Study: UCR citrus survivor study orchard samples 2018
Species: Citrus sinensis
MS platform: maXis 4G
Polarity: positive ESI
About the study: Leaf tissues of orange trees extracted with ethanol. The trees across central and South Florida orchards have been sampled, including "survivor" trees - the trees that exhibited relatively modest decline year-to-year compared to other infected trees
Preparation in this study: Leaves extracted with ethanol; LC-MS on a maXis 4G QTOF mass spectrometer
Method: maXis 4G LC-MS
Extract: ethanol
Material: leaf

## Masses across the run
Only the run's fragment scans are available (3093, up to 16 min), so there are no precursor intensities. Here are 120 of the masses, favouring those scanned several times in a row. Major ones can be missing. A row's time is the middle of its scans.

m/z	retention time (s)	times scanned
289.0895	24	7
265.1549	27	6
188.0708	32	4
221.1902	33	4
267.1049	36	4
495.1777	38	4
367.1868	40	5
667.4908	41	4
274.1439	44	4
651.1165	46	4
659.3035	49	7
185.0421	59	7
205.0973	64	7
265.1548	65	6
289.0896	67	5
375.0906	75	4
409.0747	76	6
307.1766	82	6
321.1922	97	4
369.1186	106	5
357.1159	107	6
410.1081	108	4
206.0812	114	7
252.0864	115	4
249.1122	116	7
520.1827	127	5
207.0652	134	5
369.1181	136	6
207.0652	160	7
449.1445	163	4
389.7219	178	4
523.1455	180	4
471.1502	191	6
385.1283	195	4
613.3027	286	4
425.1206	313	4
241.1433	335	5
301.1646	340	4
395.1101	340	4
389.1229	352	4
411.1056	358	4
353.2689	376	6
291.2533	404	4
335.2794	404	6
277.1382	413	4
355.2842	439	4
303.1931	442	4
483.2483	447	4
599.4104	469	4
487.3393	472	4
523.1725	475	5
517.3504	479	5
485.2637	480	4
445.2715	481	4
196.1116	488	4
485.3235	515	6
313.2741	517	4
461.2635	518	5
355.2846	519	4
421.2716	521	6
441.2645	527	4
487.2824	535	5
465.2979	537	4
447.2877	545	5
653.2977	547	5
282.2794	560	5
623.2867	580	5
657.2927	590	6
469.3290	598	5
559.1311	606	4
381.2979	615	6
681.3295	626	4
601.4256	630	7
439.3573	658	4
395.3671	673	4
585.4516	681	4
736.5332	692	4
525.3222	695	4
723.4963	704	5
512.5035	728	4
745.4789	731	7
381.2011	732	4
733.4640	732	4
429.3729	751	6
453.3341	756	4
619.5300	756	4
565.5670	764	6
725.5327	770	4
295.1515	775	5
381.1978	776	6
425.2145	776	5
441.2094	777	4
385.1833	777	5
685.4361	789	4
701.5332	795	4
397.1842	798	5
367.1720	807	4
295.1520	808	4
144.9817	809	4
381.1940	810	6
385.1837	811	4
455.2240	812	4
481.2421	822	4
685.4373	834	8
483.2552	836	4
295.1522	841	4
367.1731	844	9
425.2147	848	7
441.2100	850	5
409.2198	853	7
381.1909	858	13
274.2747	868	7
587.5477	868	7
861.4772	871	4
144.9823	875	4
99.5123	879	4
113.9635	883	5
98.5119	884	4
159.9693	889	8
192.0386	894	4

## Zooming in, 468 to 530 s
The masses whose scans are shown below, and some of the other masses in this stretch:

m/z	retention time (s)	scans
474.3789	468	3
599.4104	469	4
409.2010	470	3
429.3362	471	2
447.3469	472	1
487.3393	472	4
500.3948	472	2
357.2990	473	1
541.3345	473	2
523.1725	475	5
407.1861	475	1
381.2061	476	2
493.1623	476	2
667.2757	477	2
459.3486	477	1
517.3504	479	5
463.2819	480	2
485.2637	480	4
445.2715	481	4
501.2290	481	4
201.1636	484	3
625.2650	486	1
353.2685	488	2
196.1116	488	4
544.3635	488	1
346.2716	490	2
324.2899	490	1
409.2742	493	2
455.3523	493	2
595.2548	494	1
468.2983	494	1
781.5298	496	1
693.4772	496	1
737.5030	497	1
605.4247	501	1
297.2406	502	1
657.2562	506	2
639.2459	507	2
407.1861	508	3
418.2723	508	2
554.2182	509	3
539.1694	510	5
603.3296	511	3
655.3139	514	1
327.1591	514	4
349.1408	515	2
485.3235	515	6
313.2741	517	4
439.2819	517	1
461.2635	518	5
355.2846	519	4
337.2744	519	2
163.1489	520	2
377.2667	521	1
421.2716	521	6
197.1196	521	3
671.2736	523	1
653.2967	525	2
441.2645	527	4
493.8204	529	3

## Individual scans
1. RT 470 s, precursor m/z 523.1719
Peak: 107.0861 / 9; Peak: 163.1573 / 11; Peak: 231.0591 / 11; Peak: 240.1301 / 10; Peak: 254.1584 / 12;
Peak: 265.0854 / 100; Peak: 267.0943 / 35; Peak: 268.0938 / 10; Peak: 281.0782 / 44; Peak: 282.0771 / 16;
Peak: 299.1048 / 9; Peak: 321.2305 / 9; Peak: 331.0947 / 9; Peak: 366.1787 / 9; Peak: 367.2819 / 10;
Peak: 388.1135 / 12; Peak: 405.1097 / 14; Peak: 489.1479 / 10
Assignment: Unknown.

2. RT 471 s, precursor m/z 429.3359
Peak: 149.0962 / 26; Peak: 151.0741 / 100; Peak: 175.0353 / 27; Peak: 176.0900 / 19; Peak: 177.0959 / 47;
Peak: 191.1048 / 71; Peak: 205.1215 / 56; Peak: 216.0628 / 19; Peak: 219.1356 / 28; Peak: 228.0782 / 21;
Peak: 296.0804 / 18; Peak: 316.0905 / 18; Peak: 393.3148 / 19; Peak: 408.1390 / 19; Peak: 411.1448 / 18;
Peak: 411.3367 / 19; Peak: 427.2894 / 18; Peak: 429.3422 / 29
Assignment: Ion formula probably C28H45O3+. Some main peaks are unassigned, so the spectrum may be mixed.

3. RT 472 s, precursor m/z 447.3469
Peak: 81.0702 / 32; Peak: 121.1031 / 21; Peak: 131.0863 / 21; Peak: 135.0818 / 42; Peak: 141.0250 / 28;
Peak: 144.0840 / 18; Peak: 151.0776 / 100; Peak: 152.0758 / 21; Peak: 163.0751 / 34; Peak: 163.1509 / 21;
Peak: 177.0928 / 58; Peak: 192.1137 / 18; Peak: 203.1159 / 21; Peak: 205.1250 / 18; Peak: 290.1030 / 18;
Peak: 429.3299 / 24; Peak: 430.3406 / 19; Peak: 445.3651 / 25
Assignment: The ion is C28H47O4+. Some main peaks are unassigned, so the spectrum may be mixed.

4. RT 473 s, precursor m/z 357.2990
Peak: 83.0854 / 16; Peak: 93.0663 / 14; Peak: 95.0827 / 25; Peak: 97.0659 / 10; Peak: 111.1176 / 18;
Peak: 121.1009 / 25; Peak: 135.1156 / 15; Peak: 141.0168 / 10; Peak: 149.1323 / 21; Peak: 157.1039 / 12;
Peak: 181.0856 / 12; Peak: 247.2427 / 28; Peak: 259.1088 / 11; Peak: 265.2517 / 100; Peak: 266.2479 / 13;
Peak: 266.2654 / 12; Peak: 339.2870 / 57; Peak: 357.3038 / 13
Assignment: The ion is C21H41O4+. (p = 0.98).
Peak formulas, by exact mass:
- 83.0854 = C6H11+
- 111.1176 = C8H15+
- 121.1009 = C9H13+
- 149.1323 = C11H17+
- 247.2427 = C18H31+
- 265.2517 = C18H33O+ loss of C3H8O3
- 357.3038 = precursor

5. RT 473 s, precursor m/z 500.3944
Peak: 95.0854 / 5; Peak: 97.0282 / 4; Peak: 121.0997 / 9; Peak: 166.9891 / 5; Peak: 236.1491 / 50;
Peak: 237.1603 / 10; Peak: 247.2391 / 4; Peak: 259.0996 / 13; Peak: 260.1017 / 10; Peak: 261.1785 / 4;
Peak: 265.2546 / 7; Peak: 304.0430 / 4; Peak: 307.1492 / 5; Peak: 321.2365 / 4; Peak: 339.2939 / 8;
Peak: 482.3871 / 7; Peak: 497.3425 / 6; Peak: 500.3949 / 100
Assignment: C28H54NO6+; most likely C28H53NO6 as [M+H]+. No structure assigned.

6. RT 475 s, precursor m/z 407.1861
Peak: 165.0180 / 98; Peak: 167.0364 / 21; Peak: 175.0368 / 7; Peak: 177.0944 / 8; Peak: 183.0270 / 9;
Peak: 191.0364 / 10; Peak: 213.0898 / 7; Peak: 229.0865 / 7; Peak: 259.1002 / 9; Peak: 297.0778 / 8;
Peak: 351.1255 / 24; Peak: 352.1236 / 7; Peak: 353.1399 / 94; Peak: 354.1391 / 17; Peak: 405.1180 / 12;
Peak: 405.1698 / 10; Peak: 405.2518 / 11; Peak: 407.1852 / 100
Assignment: Ion formula probably C25H27O5+.

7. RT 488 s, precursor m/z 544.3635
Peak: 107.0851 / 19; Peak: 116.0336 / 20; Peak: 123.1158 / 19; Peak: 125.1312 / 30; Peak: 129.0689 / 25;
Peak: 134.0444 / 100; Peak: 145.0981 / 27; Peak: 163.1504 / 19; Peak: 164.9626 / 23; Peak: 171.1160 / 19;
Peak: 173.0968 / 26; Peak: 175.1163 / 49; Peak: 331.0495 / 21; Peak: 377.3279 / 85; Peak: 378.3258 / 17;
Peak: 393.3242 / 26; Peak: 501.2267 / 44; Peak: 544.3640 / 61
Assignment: Ion formula probably C32H50NO6+.

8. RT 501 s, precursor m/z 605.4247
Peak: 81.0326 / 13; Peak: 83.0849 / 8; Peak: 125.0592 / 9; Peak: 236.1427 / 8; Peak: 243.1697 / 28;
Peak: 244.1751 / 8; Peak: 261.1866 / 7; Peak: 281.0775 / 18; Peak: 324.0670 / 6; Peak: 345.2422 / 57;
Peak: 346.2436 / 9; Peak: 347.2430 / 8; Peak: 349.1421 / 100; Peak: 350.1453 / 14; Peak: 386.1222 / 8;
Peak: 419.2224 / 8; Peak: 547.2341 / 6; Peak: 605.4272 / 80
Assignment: Low-mass fragments fit 125.0592 C7H9O2+, 83.0849 C6H11+.

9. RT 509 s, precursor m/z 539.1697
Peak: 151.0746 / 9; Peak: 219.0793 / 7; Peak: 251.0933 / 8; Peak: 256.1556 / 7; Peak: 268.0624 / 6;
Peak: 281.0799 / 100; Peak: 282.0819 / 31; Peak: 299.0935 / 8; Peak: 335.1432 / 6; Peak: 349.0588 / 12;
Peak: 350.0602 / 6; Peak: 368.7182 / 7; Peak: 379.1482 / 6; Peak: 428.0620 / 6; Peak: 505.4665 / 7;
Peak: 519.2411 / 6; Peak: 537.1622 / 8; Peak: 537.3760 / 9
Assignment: The ion is C30H28NaO8+. This scan alone may not settle the call. (p = 0.93).
Peak formulas, by exact mass:
- 151.0746 = C9H11O2+
- 219.0793 = C16H11O+
- 281.0799 = C17H13O4+
- 335.1432 = C25H19O+

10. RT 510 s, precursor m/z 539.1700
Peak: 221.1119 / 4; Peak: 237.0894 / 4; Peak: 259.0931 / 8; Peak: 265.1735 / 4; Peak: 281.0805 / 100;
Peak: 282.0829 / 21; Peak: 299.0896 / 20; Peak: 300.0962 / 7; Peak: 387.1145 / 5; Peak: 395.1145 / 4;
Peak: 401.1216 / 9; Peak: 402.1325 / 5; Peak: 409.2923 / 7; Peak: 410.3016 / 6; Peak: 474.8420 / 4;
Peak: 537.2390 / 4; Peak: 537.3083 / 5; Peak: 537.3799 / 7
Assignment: The ion is C30H28NaO8+. This scan alone may not settle the call. (p = 0.90).
Peak formulas, by exact mass:
- 259.0931 = C13H16NaO4+
- 281.0805 = C17H13O4+
- 299.0896 = C15H16NaO5+

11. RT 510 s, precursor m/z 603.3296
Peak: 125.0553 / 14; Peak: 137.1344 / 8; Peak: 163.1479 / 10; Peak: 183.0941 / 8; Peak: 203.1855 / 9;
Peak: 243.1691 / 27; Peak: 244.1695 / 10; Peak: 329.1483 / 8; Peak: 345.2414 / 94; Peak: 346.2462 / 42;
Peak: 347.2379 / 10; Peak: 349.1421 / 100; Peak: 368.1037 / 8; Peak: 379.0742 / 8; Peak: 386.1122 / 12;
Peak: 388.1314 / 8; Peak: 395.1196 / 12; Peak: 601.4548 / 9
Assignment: Low-mass fragments fit 163.1479 C12H19+.

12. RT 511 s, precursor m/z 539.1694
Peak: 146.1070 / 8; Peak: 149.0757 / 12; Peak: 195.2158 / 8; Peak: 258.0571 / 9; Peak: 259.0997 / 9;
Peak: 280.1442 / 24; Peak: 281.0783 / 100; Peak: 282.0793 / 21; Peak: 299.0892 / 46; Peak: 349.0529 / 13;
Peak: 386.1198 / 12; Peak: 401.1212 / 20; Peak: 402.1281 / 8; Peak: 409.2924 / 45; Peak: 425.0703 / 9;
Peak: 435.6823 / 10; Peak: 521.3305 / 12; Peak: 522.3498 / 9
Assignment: The ion is C30H28NaO8+. This scan alone may not settle the call. (p = 0.95).
Peak formulas, by exact mass:
- 280.1442 = C17H21NaO2+•
- 281.0783 = C15H14NaO4+
- 299.0892 = C15H16NaO5+
- 401.1212 = C19H22NaO8+

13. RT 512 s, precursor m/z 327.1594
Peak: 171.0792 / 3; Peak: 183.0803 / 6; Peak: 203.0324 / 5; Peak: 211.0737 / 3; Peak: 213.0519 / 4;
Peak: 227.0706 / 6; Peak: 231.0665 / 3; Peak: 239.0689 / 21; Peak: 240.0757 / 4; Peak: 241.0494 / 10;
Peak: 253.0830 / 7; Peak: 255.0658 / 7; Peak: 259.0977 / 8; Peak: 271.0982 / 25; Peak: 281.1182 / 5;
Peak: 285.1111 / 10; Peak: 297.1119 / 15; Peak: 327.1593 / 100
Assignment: The ion is C20H23O4+. This scan alone may not settle the call.

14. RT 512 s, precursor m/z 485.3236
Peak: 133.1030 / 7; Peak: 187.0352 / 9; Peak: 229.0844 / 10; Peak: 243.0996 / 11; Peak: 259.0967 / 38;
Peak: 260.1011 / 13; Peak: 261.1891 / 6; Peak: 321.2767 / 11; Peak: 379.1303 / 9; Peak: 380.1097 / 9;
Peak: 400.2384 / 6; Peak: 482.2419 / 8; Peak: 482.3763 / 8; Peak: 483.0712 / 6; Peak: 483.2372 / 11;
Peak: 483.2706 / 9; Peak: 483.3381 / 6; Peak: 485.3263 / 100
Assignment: No confident match or formula.

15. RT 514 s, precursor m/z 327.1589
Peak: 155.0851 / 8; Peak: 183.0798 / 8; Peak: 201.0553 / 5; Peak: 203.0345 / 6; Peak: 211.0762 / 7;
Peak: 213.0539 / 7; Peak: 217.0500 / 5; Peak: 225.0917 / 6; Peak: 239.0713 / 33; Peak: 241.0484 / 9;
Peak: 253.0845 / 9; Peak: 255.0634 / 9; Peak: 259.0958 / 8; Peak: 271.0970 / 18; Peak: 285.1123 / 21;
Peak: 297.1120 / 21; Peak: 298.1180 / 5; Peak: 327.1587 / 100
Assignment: C20H23O4+; most likely C20H22O4 as [M+H]+. No structure assigned. (p = 0.97).
Peak formulas, by exact mass:
- 155.0851 = C12H11+
- 183.0798 = C13H11O+
- 201.0553 = C12H9O3+
- 203.0345 = C11H7O4+
- 213.0539 = C13H9O3+
- 217.0500 = C12H9O4+
- 225.0917 = C15H13O2+
- 241.0484 = C14H9O4+ loss of C6H14
- 259.0958 = C15H15O4+ loss of C5H8
- 271.0970 = C16H15O4+ loss of C4H8
- 285.1123 = C17H17O4+ loss of C3H6
- 297.1120 = C18H17O4+ loss of C2H6
- 327.1587 = precursor
Ranked candidates for C20H22O4 [M+H]+:
- 0.29 Dentatin, C=CC(C)(C)c1c2c(c(OC)c3ccc(=O)oc13)C=CC(C)(C)O2
- 0.17 C=CC(C)(C)c1c(OC)c2c(c3ccc(=O)oc13)OC(C)(C)C=C2
- 0.54 other

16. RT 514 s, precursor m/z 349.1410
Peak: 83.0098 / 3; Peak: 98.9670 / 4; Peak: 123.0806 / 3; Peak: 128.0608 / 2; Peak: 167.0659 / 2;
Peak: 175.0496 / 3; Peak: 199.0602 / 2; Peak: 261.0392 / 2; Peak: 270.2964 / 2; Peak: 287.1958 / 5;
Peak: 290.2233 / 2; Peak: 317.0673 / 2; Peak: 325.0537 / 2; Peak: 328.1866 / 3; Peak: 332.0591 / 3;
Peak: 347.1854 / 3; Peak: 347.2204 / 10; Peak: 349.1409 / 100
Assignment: Ion formula probably C20H22NaO4+. This scan alone may not settle the call.

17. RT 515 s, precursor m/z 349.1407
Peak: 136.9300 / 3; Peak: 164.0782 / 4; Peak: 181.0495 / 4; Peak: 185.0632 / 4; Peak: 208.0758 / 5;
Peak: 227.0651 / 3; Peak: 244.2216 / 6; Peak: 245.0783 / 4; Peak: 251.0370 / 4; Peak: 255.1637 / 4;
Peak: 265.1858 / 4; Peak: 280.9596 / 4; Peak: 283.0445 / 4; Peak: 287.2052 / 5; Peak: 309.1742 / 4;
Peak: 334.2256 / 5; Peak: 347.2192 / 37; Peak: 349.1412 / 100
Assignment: The ion is C20H22NaO4+. This ion alone may not settle the call.

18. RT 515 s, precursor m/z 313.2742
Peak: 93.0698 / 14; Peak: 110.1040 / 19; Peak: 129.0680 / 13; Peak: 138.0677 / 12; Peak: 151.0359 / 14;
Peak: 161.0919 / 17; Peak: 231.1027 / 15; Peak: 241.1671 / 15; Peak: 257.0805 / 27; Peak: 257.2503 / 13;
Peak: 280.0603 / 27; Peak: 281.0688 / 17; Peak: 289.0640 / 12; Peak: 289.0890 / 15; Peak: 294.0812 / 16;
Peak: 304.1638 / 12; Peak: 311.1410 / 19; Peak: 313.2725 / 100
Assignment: Ion formula probably C19H37O3+. This scan alone may not settle the call. Some main peaks are unassigned, so the spectrum may be mixed.

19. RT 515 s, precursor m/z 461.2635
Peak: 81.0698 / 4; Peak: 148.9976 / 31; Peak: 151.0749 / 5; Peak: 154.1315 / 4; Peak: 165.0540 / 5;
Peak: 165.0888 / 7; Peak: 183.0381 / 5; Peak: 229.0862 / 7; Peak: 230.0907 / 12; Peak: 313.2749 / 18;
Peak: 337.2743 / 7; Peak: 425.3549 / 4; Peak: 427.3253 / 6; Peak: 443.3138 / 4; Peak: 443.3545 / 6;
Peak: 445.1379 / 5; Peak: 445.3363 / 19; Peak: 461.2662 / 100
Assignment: Low-mass fragments fit 81.0698 C6H9+.

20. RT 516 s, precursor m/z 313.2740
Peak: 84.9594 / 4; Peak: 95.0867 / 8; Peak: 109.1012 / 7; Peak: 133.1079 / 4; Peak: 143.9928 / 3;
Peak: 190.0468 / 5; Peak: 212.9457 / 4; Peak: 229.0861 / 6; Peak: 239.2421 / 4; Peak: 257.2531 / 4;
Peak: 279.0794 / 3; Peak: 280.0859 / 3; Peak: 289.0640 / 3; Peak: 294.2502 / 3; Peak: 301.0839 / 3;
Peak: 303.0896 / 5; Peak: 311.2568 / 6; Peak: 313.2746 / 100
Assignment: Ion formula probably C19H37O3+.

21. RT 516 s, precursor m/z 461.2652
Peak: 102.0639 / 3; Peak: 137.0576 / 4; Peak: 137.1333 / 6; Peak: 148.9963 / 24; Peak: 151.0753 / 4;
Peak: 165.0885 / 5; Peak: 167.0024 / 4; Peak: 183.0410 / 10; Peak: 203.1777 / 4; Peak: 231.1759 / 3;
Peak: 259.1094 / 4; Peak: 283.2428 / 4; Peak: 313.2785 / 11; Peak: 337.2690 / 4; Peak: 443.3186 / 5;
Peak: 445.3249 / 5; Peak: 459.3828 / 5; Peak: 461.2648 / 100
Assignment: Ion formula probably C21H43NaO7P+. This scan alone may not settle the call.

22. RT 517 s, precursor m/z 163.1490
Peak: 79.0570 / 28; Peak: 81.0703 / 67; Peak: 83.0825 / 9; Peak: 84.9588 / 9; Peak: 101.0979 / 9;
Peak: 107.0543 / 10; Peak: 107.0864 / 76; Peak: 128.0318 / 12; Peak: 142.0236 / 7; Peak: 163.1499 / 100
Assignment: Losses from the precursor: C4H8 to 107.0864. Low-mass fragments fit 81.0703 C6H9+.

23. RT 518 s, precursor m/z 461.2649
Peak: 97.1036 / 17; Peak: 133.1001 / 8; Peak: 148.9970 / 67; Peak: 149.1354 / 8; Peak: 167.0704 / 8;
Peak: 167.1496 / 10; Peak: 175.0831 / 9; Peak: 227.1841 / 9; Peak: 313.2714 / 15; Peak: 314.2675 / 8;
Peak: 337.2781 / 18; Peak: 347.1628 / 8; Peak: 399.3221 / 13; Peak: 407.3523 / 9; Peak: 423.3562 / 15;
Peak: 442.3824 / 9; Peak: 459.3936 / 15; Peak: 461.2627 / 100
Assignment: Ion formula probably C21H43NaO7P+. This scan alone may not settle the call.

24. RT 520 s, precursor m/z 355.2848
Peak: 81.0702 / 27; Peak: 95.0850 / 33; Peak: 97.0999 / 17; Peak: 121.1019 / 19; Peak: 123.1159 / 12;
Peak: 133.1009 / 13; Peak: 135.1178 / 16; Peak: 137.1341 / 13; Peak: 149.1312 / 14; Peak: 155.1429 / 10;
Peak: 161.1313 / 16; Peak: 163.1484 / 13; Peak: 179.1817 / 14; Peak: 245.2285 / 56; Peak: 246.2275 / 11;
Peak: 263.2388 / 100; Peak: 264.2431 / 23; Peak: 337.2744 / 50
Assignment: The ion is C21H39O4+. This scan alone may not settle the call.

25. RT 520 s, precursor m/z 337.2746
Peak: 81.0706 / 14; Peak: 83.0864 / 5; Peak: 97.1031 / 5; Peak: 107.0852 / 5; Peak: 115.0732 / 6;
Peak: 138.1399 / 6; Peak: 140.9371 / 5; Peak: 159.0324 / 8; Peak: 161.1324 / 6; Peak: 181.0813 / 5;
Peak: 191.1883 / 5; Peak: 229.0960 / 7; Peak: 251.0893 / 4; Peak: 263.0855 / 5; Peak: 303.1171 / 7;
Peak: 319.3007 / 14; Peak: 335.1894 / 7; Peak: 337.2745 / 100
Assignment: The ion is C21H37O3+. This scan alone may not settle the call.

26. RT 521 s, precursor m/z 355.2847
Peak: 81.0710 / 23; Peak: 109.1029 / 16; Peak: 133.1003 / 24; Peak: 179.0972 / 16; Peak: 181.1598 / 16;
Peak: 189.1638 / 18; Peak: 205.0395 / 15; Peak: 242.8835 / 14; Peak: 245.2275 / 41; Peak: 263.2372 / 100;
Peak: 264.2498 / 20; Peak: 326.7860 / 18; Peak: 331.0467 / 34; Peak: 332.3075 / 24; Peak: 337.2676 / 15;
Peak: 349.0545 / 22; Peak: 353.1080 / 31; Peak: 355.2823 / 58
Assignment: Likely the lipid MG 18:2 (C21H38O4, [M+H]+). Some main peaks are unassigned, so the spectrum may be mixed.

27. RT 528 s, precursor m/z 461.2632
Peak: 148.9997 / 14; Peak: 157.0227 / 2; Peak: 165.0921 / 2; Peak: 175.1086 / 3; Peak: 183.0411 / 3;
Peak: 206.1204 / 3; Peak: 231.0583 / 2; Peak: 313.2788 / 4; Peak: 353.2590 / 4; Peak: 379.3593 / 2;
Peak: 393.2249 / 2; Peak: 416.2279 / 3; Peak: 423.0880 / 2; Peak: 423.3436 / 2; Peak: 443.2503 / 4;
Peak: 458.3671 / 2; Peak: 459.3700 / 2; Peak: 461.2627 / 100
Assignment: Ion formula probably C21H43NaO7P+. This scan alone may not settle the call.

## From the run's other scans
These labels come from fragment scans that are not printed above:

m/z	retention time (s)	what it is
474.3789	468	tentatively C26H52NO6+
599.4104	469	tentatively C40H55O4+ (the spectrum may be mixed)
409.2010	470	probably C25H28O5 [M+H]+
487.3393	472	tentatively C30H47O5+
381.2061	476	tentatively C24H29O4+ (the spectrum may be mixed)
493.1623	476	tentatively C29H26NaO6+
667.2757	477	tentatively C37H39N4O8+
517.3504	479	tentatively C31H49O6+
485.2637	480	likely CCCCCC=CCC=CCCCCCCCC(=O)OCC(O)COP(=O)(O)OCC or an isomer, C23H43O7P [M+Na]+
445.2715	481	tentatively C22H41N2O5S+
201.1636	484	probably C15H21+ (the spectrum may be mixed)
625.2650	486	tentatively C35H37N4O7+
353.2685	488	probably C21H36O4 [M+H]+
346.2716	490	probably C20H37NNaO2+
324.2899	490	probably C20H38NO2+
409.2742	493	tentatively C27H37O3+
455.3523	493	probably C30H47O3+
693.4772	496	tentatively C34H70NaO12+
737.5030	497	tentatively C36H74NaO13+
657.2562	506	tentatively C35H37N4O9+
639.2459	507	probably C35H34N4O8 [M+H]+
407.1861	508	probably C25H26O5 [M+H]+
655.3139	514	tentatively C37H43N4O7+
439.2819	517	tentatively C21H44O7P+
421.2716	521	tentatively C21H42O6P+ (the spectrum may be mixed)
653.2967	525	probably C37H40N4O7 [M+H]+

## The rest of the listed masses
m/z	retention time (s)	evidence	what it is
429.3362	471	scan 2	tentatively C28H45O3+ (the spectrum may be mixed)
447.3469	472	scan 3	probably C28H47O4+ (the spectrum may be mixed)
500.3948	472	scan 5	probably C28H53NO6 [M+H]+
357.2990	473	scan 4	C21H41O4+
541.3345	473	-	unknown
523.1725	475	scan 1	unknown
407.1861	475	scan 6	tentatively C25H27O5+
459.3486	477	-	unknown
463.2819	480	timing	probably [M+H]+ of the molecule that gives 485.2637 (likely CCCCCC=CCC=CCCCCCCCC(=O)OCC(O)COP(=O)(O)OCC or an isomer)
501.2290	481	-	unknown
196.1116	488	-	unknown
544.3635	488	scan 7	tentatively C32H50NO6+
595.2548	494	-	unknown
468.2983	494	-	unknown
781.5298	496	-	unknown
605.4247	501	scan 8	unknown
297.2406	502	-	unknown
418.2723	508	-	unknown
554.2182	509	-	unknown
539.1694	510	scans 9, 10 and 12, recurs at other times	probably C30H28NaO8+ (perhaps background, or a peak's tail)
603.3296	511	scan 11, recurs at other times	unknown (perhaps background, or a peak's tail)
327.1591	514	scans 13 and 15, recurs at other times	probably C20H22O4 [M+H]+ (perhaps background, or a peak's tail)
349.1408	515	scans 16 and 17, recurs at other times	tentatively C20H22NaO4+ (perhaps background, or a peak's tail)
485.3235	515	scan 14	unknown
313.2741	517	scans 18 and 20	tentatively C19H37O3+ (the spectrum may be mixed)
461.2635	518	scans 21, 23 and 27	tentatively C21H43NaO7P+
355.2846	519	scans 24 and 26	likely MG 18:2, C21H38O4 [M+H]+ (the spectrum may be mixed)
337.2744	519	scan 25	probably C21H37O3+
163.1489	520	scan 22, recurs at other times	unknown (perhaps background, or a peak's tail)
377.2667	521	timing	probably [M+Na]+ of the molecule that gives 355.2846 (likely MG 18:2)
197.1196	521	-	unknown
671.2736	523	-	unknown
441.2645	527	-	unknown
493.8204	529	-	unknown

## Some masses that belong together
- At 480 s, 2 masses probably come from one molecule, likely CCCCCC=CCC=CCCCCCCCC(=O)OCC(O)COP(=O)(O)OCC or an isomer (C23H43O7P): 485.2637 [M+Na]+ and 463.2819 [M+H]+.
- At 519 s, 2 masses probably come from one molecule, likely MG 18:2 (C21H38O4): 355.2846 [M+H]+ and 377.2667 [M+Na]+.